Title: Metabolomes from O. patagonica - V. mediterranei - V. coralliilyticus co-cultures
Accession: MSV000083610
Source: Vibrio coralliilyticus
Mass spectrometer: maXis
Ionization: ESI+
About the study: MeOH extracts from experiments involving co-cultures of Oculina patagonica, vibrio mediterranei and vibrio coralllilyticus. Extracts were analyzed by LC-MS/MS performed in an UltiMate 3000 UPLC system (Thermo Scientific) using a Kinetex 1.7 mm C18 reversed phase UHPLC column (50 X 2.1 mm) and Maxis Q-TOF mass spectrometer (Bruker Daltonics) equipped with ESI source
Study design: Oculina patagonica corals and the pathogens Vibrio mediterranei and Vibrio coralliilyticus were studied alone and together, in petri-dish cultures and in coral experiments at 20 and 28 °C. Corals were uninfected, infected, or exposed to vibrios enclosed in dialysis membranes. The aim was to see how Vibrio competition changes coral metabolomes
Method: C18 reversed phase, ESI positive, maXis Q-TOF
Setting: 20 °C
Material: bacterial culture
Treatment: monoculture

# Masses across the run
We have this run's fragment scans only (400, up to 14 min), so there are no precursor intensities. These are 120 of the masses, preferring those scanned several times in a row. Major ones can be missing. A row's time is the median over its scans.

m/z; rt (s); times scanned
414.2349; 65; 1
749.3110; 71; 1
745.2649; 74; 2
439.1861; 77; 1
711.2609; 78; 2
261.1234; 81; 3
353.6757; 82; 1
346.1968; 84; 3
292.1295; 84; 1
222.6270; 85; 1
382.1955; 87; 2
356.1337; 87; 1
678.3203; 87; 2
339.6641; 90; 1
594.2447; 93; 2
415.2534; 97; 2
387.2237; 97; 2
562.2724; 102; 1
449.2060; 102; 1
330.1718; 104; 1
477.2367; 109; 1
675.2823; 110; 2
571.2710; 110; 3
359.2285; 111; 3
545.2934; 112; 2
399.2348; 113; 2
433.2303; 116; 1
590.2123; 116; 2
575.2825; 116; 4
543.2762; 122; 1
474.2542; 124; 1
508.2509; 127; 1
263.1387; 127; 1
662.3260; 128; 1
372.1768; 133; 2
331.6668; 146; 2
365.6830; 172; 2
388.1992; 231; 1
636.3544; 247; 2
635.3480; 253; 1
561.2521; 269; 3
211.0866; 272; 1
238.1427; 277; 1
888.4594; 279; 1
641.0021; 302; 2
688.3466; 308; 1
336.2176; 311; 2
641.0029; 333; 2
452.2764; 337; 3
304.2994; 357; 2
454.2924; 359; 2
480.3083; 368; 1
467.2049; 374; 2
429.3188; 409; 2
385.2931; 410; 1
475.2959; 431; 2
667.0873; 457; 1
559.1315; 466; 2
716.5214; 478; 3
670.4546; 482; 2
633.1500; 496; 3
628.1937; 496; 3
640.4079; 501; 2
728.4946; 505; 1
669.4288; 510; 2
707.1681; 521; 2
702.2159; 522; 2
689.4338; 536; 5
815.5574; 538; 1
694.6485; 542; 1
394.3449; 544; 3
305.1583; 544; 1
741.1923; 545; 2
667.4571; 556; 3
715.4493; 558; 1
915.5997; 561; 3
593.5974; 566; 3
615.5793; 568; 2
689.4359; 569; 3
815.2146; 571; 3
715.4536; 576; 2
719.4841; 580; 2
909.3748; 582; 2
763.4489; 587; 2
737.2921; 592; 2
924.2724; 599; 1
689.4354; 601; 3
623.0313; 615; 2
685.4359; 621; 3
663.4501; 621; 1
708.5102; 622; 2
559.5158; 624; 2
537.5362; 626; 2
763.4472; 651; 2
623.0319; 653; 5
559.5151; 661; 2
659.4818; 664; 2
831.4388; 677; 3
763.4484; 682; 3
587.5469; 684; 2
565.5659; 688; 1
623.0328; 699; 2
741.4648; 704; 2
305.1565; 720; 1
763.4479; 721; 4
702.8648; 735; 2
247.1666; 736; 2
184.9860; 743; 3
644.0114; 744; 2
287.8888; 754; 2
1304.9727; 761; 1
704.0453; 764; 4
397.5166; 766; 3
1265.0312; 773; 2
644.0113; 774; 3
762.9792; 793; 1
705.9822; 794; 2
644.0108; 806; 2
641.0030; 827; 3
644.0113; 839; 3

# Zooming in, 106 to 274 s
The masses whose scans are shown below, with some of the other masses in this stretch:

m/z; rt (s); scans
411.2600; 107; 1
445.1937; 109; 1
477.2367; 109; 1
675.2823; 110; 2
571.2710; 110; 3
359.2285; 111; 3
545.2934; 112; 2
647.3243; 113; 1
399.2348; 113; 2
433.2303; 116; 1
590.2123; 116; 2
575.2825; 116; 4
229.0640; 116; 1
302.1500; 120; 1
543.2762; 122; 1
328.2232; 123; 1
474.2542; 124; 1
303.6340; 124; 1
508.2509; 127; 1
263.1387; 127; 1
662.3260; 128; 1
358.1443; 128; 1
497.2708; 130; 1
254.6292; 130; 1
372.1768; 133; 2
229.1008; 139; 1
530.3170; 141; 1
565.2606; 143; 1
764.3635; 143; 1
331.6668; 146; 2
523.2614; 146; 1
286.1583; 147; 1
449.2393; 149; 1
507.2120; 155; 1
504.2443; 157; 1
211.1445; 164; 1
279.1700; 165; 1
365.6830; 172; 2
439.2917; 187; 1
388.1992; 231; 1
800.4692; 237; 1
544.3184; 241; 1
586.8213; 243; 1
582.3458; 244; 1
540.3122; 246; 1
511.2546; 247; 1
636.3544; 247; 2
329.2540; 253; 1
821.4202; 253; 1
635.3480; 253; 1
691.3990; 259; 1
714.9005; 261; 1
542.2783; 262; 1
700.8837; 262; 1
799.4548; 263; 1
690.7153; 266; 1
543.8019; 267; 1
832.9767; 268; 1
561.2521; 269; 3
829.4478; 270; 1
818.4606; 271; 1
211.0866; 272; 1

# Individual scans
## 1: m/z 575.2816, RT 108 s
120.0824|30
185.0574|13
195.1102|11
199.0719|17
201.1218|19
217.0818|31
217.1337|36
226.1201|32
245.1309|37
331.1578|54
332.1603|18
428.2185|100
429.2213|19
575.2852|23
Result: [M+H]+ of C27H38N6O8; probably NC(=O)CCC(NC(=O)C1CCCN1C(=O)C1CCCN1C(=O)C(N)Cc1ccccc1)C(=O)NC(CO)C(=O)O or a near isomer.
Peak formulas, by exact mass:
575.2852 precursor
428.2185 C23H30N3O5+ loss of C4H9N3O3
331.1578 C8H23N6O8+
245.1309 C19H17+
217.1337 C13H17N2O+

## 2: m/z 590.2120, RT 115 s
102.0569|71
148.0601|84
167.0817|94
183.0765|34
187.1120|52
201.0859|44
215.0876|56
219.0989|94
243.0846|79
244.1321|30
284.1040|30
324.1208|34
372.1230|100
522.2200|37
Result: Likely formula C23H35N5O11S ([M+H]+, ion C23H36N5O11S+). Likely class: Polypeptides. A better scan would help confirm this.
Peak formulas, by exact mass:
219.0989 C8H15N2O5+
187.1120 C13H15O+
183.0765 C8H11N2O3+
167.0817 C8H11N2O2+
148.0601 C5H10NO4+
Possible structures for C23H35N5O11S [M+H]+ (probability):
CSCCC(NC(=O)C1CCC(=O)N1)C(=O)NC(CCC(=O)O)C(=O)NC(C)C(=O)NC(CCC(=O)O)C(=O)O (in silico) 0.19
something else 0.81

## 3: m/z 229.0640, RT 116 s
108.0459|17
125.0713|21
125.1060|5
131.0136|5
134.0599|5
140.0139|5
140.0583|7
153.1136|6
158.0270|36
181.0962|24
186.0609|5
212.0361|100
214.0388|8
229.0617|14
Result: Likely formula C9H12N2O3S ([M+H]+, ion C9H13N2O3S+).
Peak formulas, by exact mass:
229.0617 precursor
212.0361 C9H10NO3S+ loss of NH3
181.0962 C9H13N2O2+ loss of OS
158.0270 C6H8NO2S+ loss of C3H5NO
134.0599 C8H8NO+ loss of CH5NO2S
125.0713 C6H9N2O+ loss of C3H4O2S
108.0459 C6H6NO+ loss of C3H7NO2S

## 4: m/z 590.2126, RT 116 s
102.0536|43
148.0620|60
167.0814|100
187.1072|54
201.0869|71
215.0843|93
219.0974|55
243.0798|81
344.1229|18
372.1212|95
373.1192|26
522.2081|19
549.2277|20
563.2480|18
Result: Likely formula C23H35N5O11S ([M+H]+, ion C23H36N5O11S+). A better scan would help confirm this.
Peak formulas, by exact mass:
522.2081 C21H36N3O10S+ loss of C2N2O
219.0974 C8H15N2O5+
201.0869 C8H13N2O4+
187.1072 C8H15N2O3+
167.0814 C8H11N2O2+
148.0620 C6H6N5+
Possible structures for C23H35N5O11S [M+H]+ (probability):
CSCCC(NC(=O)C1CCC(=O)N1)C(=O)NC(CCC(=O)O)C(=O)NC(C)C(=O)NC(CCC(=O)O)C(=O)O (in silico) 0.17
something else 0.83

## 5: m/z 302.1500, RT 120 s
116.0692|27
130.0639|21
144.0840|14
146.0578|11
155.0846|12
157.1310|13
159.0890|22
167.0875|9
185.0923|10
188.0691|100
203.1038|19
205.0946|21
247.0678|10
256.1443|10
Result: Likely formula C16H19N3O3 ([M+H]+, ion C16H20N3O3+).

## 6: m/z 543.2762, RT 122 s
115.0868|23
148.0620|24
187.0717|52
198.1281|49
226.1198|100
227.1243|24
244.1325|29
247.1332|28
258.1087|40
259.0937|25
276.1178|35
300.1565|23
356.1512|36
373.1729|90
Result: Likely formula C23H38N6O9 ([M+H]+, ion C23H39N6O9+).
Peak formulas, by exact mass:
373.1729 C15H25N4O7+ loss of C8H14N2O2
356.1512 C20H22NO5+
300.1565 C13H22N3O5+
258.1087 C10H16N3O5+
247.1332 C15H19O3+
244.1325 C15H18NO2+
226.1198 C10H16N3O3+
198.1281 C14H16N+
148.0620 C6H6N5+
115.0868 C5H11N2O+

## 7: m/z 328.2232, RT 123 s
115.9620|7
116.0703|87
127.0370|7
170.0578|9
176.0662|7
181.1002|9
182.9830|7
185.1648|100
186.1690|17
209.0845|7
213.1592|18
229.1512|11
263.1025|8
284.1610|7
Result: Likely formula C16H29N3O4 ([M+H]+, ion C16H30N3O4+). Likely class: Carboxylic acids and derivatives.
Peak formulas, by exact mass:
284.1610 C13H22N3O4+ loss of C3H8
213.1592 C11H21N2O2+ loss of C5H9NO2
185.1648 C10H21N2O+ loss of C6H9NO3
181.1002 C14H13+
176.0662 C5H10N3O4+ loss of C11H20
116.0703 C5H10NO2+
Possible structures for C16H29N3O4 [M+H]+ (probability):
Leu-Val-Pro, CC(C)CC(N)C(=O)NC(C(=O)N1CCCC1C(=O)O)C(C)C 0.16
Ile-Val-Pro, CCC(C)C(N)C(=O)NC(C(=O)N1CCCC1C(=O)O)C(C)C 0.15
Val-Leu-Pro, CC(C)CC(NC(=O)C(N)C(C)C)C(=O)N1CCCC1C(=O)O 0.12
Val-Ile-Pro, CCC(C)C(NC(=O)C(N)C(C)C)C(=O)N1CCCC1C(=O)O 0.10
something else 0.47

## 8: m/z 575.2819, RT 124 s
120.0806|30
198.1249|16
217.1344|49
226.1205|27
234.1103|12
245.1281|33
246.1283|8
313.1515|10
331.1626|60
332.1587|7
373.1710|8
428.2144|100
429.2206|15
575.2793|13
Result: [M+H]+ of C27H38N6O8; probably NC(=O)CCC(NC(=O)C1CCCN1C(=O)C1CCCN1C(=O)C(N)Cc1ccccc1)C(=O)NC(CO)C(=O)O or a near isomer. Likely class: Polypeptides.
Peak formulas, by exact mass:
575.2793 precursor
428.2144 C18H30N5O7+ loss of C9H9NO
373.1710 C15H25N4O7+
331.1626 C13H23N4O6+
313.1515 C13H21N4O5+
246.1283 C18H16N+
245.1281 C14H17N2O2+
217.1344 C13H17N2O+
198.1249 C9H16N3O2+
120.0806 C8H10N+

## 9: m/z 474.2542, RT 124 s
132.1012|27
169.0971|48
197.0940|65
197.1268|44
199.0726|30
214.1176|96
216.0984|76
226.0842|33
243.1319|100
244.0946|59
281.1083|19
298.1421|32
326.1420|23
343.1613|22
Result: Likely formula C20H35N5O8 ([M+H]+, ion C20H36N5O8+).
Peak formulas, by exact mass:
343.1613 C14H23N4O6+ loss of C6H13NO2
281.1083 C8H17N4O7+ loss of C12H19NO
243.1319 C6H19N4O6+
216.0984 C8H14N3O4+
214.1176 C9H16N3O3+
199.0726 C8H11N2O4+
169.0971 C8H13N2O2+
132.1012 C6H14NO2+
Possible structures for C20H35N5O8 [M+H]+ (probability):
CC(C)CC(NC(=O)C(CCC(=O)O)NC(=O)C(CC(N)=O)NC(=O)C(N)C(C)C)C(=O)O (in silico) 0.11
CCC(C)C(NC(=O)C(CCC(=O)O)NC(=O)C(CC(N)=O)NC(=O)C(N)C(C)C)C(=O)O (in silico) 0.04
something else 0.85

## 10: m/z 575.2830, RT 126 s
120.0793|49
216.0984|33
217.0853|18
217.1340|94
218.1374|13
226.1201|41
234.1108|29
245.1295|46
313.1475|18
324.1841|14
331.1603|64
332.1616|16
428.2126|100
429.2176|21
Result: [M+H]+ of C27H38N6O8; probably NC(=O)CCC(NC(=O)C1CCCN1C(=O)C1CCCN1C(=O)C(N)Cc1ccccc1)C(=O)NC(CO)C(=O)O or a near isomer.
Peak formulas, by exact mass:
428.2126 C18H30N5O7+ loss of C9H9NO
324.1841 C18H22N5O+
245.1295 C14H17N2O2+
217.1340 C13H17N2O+
216.0984 C8H14N3O4+

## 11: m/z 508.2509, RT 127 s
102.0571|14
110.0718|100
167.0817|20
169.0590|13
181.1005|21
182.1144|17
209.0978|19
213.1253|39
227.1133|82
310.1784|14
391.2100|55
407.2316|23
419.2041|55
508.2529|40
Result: Ion formula probably C22H34N7O7+.
Peak formulas, by exact mass:
508.2529 precursor
419.2041 C19H27N6O5+ loss of C3H7NO2
407.2316 C20H31N4O5+ loss of C2H3N3O2
391.2100 C18H27N6O4+ loss of C4H7NO3
213.1253 C10H17N2O3+
181.1005 C14H13+
167.0817 C8H11N2O2+
110.0718 C5H8N3+

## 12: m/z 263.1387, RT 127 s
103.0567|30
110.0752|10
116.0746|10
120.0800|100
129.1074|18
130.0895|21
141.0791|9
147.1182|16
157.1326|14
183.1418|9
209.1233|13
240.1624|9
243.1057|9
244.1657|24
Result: Likely formula C14H18N2O3 ([M+H]+, ion C14H19N2O3+).

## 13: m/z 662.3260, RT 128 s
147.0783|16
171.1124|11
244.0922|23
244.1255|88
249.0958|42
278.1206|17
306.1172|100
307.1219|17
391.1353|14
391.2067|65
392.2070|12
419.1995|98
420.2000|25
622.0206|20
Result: Likely formula C29H43N9O9 ([M+H]+, ion C29H44N9O9+). Likely class: Polypeptides.
Peak formulas, by exact mass:
278.1206 C7H16N7O5+
171.1124 C8H15N2O2+

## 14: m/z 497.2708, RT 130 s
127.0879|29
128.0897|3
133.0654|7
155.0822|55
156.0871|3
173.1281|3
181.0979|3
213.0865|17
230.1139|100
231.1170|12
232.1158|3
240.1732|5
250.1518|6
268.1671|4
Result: [M+H]+ of C22H36N6O7; a weak lead is CCC(C)C(NC(=O)C1CCCN1C(=O)CN)C(=O)N1CCCC1C(=O)NC(CC(N)=O)C(=O)O or something close to it. Likely class: Polypeptides.
Peak formulas, by exact mass:
250.1518 C8H20N5O4+
240.1732 C17H22N+
230.1139 C9H16N3O4+
213.0865 C9H13N2O4+
155.0822 C7H11N2O2+
133.0654 C9H9O+
127.0879 C6H11N2O+

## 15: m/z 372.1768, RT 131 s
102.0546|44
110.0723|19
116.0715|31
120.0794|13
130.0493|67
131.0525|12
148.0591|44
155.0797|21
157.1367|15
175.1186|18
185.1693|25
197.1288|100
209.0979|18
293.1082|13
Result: Likely formula C16H25N3O7 ([M+H]+, ion C16H26N3O7+). A better scan would help confirm this.
Peak formulas, by exact mass:
209.0979 C15H13O+
197.1288 C10H17N2O2+ loss of C6H9NO5
130.0493 C5H8NO3+
116.0715 C5H10NO2+
110.0723 C5H8N3+
102.0546 C4H8NO2+
Possible structures for C16H25N3O7 [M+H]+ (probability):
CC(C)CC(NC(=O)C1CCC(=O)N1)C(=O)NC(CCC(=O)O)C(=O)O (in silico) 0.10
CCC(C)C(NC(=O)C1CCC(=O)N1)C(=O)NC(CCC(=O)O)C(=O)O (in silico) 0.03
something else 0.87

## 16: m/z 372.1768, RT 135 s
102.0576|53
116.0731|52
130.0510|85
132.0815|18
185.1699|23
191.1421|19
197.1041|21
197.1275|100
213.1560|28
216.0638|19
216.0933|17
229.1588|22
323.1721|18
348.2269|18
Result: Likely formula C16H25N3O7 ([M+H]+, ion C16H26N3O7+). A better scan would help confirm this.
Peak formulas, by exact mass:
197.1275 C10H17N2O2+ loss of C6H9NO5
132.0815 C9H10N+
130.0510 C5H8NO3+
Possible structures for C16H25N3O7 [M+H]+ (probability):
CC(C)CC(NC(=O)C1CCC(=O)N1)C(=O)NC(CCC(=O)O)C(=O)O (in silico) 0.10
CCC(C)C(NC(=O)C1CCC(=O)N1)C(=O)NC(CCC(=O)O)C(=O)O (in silico) 0.03
something else 0.87

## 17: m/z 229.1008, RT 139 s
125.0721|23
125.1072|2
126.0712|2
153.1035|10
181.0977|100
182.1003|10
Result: [M+H]+ of C10H16N2O2S; a weak lead is cyclo(methionylpropyl), CSCCC1NC(=O)C2CCCN2C1=O or something close to it.
Peak formulas, by exact mass:
181.0977 C9H13N2O2+ loss of CH4S
153.1035 C8H13N2O+ loss of C2H4OS
125.0721 C6H9N2O+ loss of C4H8OS

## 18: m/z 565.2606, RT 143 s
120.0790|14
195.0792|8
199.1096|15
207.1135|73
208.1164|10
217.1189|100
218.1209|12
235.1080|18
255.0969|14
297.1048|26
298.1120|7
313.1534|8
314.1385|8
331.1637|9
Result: Likely formula C25H36N6O9 ([M+H]+, ion C25H37N6O9+).
Peak formulas, by exact mass:
314.1385 C18H20NO4+
235.1080 C12H15N2O3+
207.1135 C11H15N2O2+
199.1096 C9H15N2O3+
Possible structures for C25H36N6O9 [M+H]+ (probability):
CC(O)C(NC(=O)C1CCCN1C(=O)C(CC(N)=O)NC(=O)C(Cc1ccccc1)NC(=O)C(N)CO)C(=O)O (in silico) 0.20
something else 0.80

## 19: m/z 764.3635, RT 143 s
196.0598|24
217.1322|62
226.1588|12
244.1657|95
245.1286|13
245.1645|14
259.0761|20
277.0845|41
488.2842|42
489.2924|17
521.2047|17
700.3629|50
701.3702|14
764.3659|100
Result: Likely formula C35H53N7O10S ([M+H]+, ion C35H54N7O10S+).
Peak formulas, by exact mass:
764.3659 precursor
245.1645 C15H21N2O+
245.1286 C14H17N2O2+
244.1657 C11H22N3O3+
226.1588 C16H20N+

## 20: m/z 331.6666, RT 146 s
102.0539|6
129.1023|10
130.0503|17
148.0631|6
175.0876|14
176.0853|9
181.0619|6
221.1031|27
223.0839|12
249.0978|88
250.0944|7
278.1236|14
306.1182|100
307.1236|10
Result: Low-mass fragments fit 130.0503 C5H8NO3+, 102.0539 C4H8NO2+.

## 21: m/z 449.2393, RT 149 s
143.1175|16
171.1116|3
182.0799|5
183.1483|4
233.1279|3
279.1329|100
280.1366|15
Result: Likely formula C22H32N4O6 ([M+H]+, ion C22H33N4O6+). Likely class: Polypeptides.
Peak formulas, by exact mass:
279.1329 C14H19N2O4+ loss of C8H14N2O2
143.1175 C7H15N2O+
Possible structures for C22H32N4O6 [M+H]+ (probability):
CCC(C)C(NC(=O)CN)C(=O)N1CCCC1C(=O)NC(Cc1ccc(O)cc1)C(=O)O (in silico) 0.17
CC(N)C(=O)NC(C(=O)N1CCCC1C(=O)NC(Cc1ccc(O)cc1)C(=O)O)C(C)C (in silico) 0.03
CC(C)CC(NC(=O)CN)C(=O)N1CCCC1C(=O)NC(Cc1ccc(O)cc1)C(=O)O (in silico) 0.03
something else 0.77

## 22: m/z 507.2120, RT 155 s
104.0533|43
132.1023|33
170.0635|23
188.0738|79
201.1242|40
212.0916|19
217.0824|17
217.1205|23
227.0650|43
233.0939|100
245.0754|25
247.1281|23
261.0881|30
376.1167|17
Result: Likely formula C20H34N4O9S ([M+H]+, ion C20H35N4O9S+). Likely class: Polypeptides.
Peak formulas, by exact mass:
376.1167 C14H22N3O7S+ loss of C6H13NO2
217.0824 C8H13N2O5+
212.0916 C10H14NO4+
201.1242 C9H17N2O3+
188.0738 C8H14NO2S+
170.0635 C8H12NOS+
132.1023 C6H14NO2+
104.0533 C4H10NS+
Possible structures for C20H34N4O9S [M+H]+ (probability):
CSCCC(N)C(=O)NC(CCC(=O)O)C(=O)NC(CC(=O)O)C(=O)NC(CC(C)C)C(=O)O (in silico) 0.10
CCC(C)C(NC(=O)C(CC(=O)O)NC(=O)C(CCC(=O)O)NC(=O)C(N)CCSC)C(=O)O (in silico) 0.05
something else 0.85

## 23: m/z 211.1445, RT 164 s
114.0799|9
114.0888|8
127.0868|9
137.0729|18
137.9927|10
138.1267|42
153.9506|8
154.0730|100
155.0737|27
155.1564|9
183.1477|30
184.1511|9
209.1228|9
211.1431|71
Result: [M+H]+ of C11H18N2O2; a weak lead is Cyclo(proline-leucine), CC(C)CC1NC(=O)C2CCCN2C1=O or something close to it. Likely class: Carboxylic acids and derivatives.
Peak formulas, by exact mass:
211.1431 precursor
138.1267 C9H16N+ loss of C2H3NO2
127.0868 C6H11N2O+ loss of C5H8O

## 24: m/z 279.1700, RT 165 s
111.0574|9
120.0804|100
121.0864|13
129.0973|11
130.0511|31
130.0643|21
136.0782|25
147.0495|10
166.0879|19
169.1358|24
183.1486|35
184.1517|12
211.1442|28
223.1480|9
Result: Likely formula C15H22N2O3 ([M+H]+, ion C15H23N2O3+).
Peak formulas, by exact mass:
211.1442 C11H19N2O2+ loss of C4H4O
183.1486 C10H19N2O+ loss of C5H4O2
130.0643 C9H8N+ loss of C6H15NO3
130.0511 C5H8NO3+ loss of C10H15N
120.0804 C8H10N+ loss of C7H13NO3

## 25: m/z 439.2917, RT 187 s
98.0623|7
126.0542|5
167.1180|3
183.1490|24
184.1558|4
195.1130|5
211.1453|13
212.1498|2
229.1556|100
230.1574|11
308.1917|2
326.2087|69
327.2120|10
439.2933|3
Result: Likely formula C22H38N4O5 ([M+H]+, ion C22H39N4O5+). Likely class: Polypeptides.
Peak formulas, by exact mass:
439.2933 precursor
326.2087 C16H28N3O4+ loss of C6H11NO
229.1556 C11H21N2O3+
211.1453 C11H19N2O2+
195.1130 C10H15N2O2+
183.1490 C10H19N2O+
126.0542 C6H8NO2+
Possible structures for C22H38N4O5 [M+H]+ (probability):
CC(C)CC(N)C(=O)N1CCCC1C(=O)N1CCCC1C(=O)NC(CC(C)C)C(=O)O 0.09
CCC(C)C(N)C(=O)N1CCCC1C(=O)N1CCCC1C(=O)NC(CC(C)C)C(=O)O (in silico) 0.07
CCC(C)C(NC(=O)C1CCCN1C(=O)C1CCCN1C(=O)C(N)CC(C)C)C(=O)O (in silico) 0.04
CCC(C)C(N)C(=O)N1CCCC1C(=O)N1CCCC1C(=O)NC(C(=O)O)C(C)CC (in silico) 0.04
something else 0.76

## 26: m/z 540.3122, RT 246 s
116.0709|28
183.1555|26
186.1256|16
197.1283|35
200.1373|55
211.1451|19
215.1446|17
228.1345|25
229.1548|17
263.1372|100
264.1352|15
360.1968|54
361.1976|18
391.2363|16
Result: Low-mass fragments fit 116.0709 C5H10NO2+.

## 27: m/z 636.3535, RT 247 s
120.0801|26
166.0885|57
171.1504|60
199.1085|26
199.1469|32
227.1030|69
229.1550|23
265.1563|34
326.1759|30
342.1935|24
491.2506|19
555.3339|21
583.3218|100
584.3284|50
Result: Low-mass fragments fit 171.1504 C9H19N2O+.

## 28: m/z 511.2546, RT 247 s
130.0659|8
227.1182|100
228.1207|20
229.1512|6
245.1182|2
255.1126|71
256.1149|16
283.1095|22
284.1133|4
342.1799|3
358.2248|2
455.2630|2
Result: Likely formula C27H34N4O6 ([M+H]+, ion C27H35N4O6+).
Peak formulas, by exact mass:
283.1095 C16H15N2O3+
255.1126 C15H15N2O2+
227.1182 C14H15N2O+
130.0659 C9H8N+

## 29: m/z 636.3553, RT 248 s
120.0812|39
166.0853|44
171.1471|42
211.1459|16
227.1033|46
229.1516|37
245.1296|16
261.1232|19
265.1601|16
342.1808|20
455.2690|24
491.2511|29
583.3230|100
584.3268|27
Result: Low-mass fragments fit 120.0812 C8H10N+.

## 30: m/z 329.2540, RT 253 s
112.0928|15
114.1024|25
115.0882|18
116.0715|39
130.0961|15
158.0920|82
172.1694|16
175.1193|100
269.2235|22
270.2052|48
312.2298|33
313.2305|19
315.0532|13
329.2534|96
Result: C16H32N4O3, [M+H]+: C10:0 N-Acyl Arginine or an isomer (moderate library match). CCCCCCCCCC(=O)NC(CCCN=C(N)N)C(=O)O.
Peak formulas, by exact mass:
329.2534 precursor
312.2298 C16H30N3O3+ loss of NH3
269.2235 C15H29N2O2+ loss of CH4N2O
175.1193 C6H15N4O2+ loss of C10H18O
172.1694 C10H22NO+ loss of C6H11N3O2
158.0920 C6H12N3O2+ loss of C10H21NO
116.0715 C5H10NO2+
114.1024 C5H12N3+

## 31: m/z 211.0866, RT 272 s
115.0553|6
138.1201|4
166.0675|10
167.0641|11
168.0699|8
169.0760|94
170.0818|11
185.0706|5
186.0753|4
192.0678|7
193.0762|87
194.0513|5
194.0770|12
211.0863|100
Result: Likely formula C13H10N2O ([M+H]+, ion C13H11N2O+). A better scan would help confirm this.
Peak formulas, by exact mass:
211.0863 precursor
193.0762 C13H9N2+ loss of H2O
185.0706 C11H9N2O+ loss of C2H2
169.0760 C11H9N2+ loss of C2H2O
115.0553 C9H7+ loss of C4H4N2O
Possible structures for C13H10N2O [M+H]+ (probability):
1-acetyl beta carboline, CC(=O)c1nccc2c1[nH]c1ccccc12 0.24
something else 0.76

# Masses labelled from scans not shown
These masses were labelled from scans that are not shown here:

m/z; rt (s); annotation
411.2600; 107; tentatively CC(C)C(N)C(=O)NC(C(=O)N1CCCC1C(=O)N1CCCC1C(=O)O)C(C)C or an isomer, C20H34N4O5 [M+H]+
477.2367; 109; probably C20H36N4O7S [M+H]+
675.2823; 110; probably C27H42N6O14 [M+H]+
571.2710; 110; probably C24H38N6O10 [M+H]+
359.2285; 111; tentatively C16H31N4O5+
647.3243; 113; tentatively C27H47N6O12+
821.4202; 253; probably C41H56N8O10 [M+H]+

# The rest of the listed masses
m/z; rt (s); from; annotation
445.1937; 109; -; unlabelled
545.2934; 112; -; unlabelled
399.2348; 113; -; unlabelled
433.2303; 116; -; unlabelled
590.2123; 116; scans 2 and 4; probably C23H35N5O11S [M+H]+
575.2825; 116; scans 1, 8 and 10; likely NC(=O)CCC(NC(=O)C1CCCN1C(=O)C1CCCN1C(=O)C(N)Cc1ccccc1)C(=O)NC(CO)C(=O)O or an isomer, C27H38N6O8 [M+H]+
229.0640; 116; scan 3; probably C9H12N2O3S [M+H]+
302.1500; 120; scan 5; probably C16H19N3O3 [M+H]+
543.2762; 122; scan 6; probably C23H38N6O9 [M+H]+
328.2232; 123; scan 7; probably C16H29N3O4 [M+H]+
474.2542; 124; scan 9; probably C20H35N5O8 [M+H]+
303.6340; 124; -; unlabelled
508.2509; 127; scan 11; tentatively C22H34N7O7+
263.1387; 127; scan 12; probably C14H18N2O3 [M+H]+
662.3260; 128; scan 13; probably C29H43N9O9 [M+H]+
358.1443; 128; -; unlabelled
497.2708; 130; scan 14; tentatively CCC(C)C(NC(=O)C1CCCN1C(=O)CN)C(=O)N1CCCC1C(=O)NC(CC(N)=O)C(=O)O or an isomer, C22H36N6O7 [M+H]+
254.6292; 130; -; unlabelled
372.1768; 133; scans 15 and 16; probably C16H25N3O7 [M+H]+
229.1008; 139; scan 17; tentatively cyclo(methionylpropyl) or an isomer, C10H16N2O2S [M+H]+
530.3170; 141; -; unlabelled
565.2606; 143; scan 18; probably C25H36N6O9 [M+H]+
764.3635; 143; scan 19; probably C35H53N7O10S [M+H]+
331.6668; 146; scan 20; unlabelled
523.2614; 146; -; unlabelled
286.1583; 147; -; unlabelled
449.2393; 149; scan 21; probably C22H32N4O6 [M+H]+
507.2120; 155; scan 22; probably C20H34N4O9S [M+H]+
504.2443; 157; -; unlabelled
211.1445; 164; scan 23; tentatively Cyclo(proline-leucine) or an isomer, C11H18N2O2 [M+H]+
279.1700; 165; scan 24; probably C15H22N2O3 [M+H]+
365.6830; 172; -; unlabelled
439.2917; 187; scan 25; probably C22H38N4O5 [M+H]+
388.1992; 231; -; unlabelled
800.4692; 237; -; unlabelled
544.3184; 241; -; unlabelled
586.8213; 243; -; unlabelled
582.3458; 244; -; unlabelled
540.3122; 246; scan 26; unlabelled
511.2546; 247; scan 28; probably C27H34N4O6 [M+H]+
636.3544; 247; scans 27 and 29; unlabelled
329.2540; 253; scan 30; tentatively C10:0 N-Acyl Arginine or an isomer, C16H32N4O3 [M+H]+
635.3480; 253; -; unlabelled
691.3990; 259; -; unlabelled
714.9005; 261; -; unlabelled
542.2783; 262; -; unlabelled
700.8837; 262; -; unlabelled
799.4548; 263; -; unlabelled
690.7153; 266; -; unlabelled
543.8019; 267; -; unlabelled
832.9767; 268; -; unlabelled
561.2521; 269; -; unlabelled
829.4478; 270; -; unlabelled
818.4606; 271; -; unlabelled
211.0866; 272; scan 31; probably C13H10N2O [M+H]+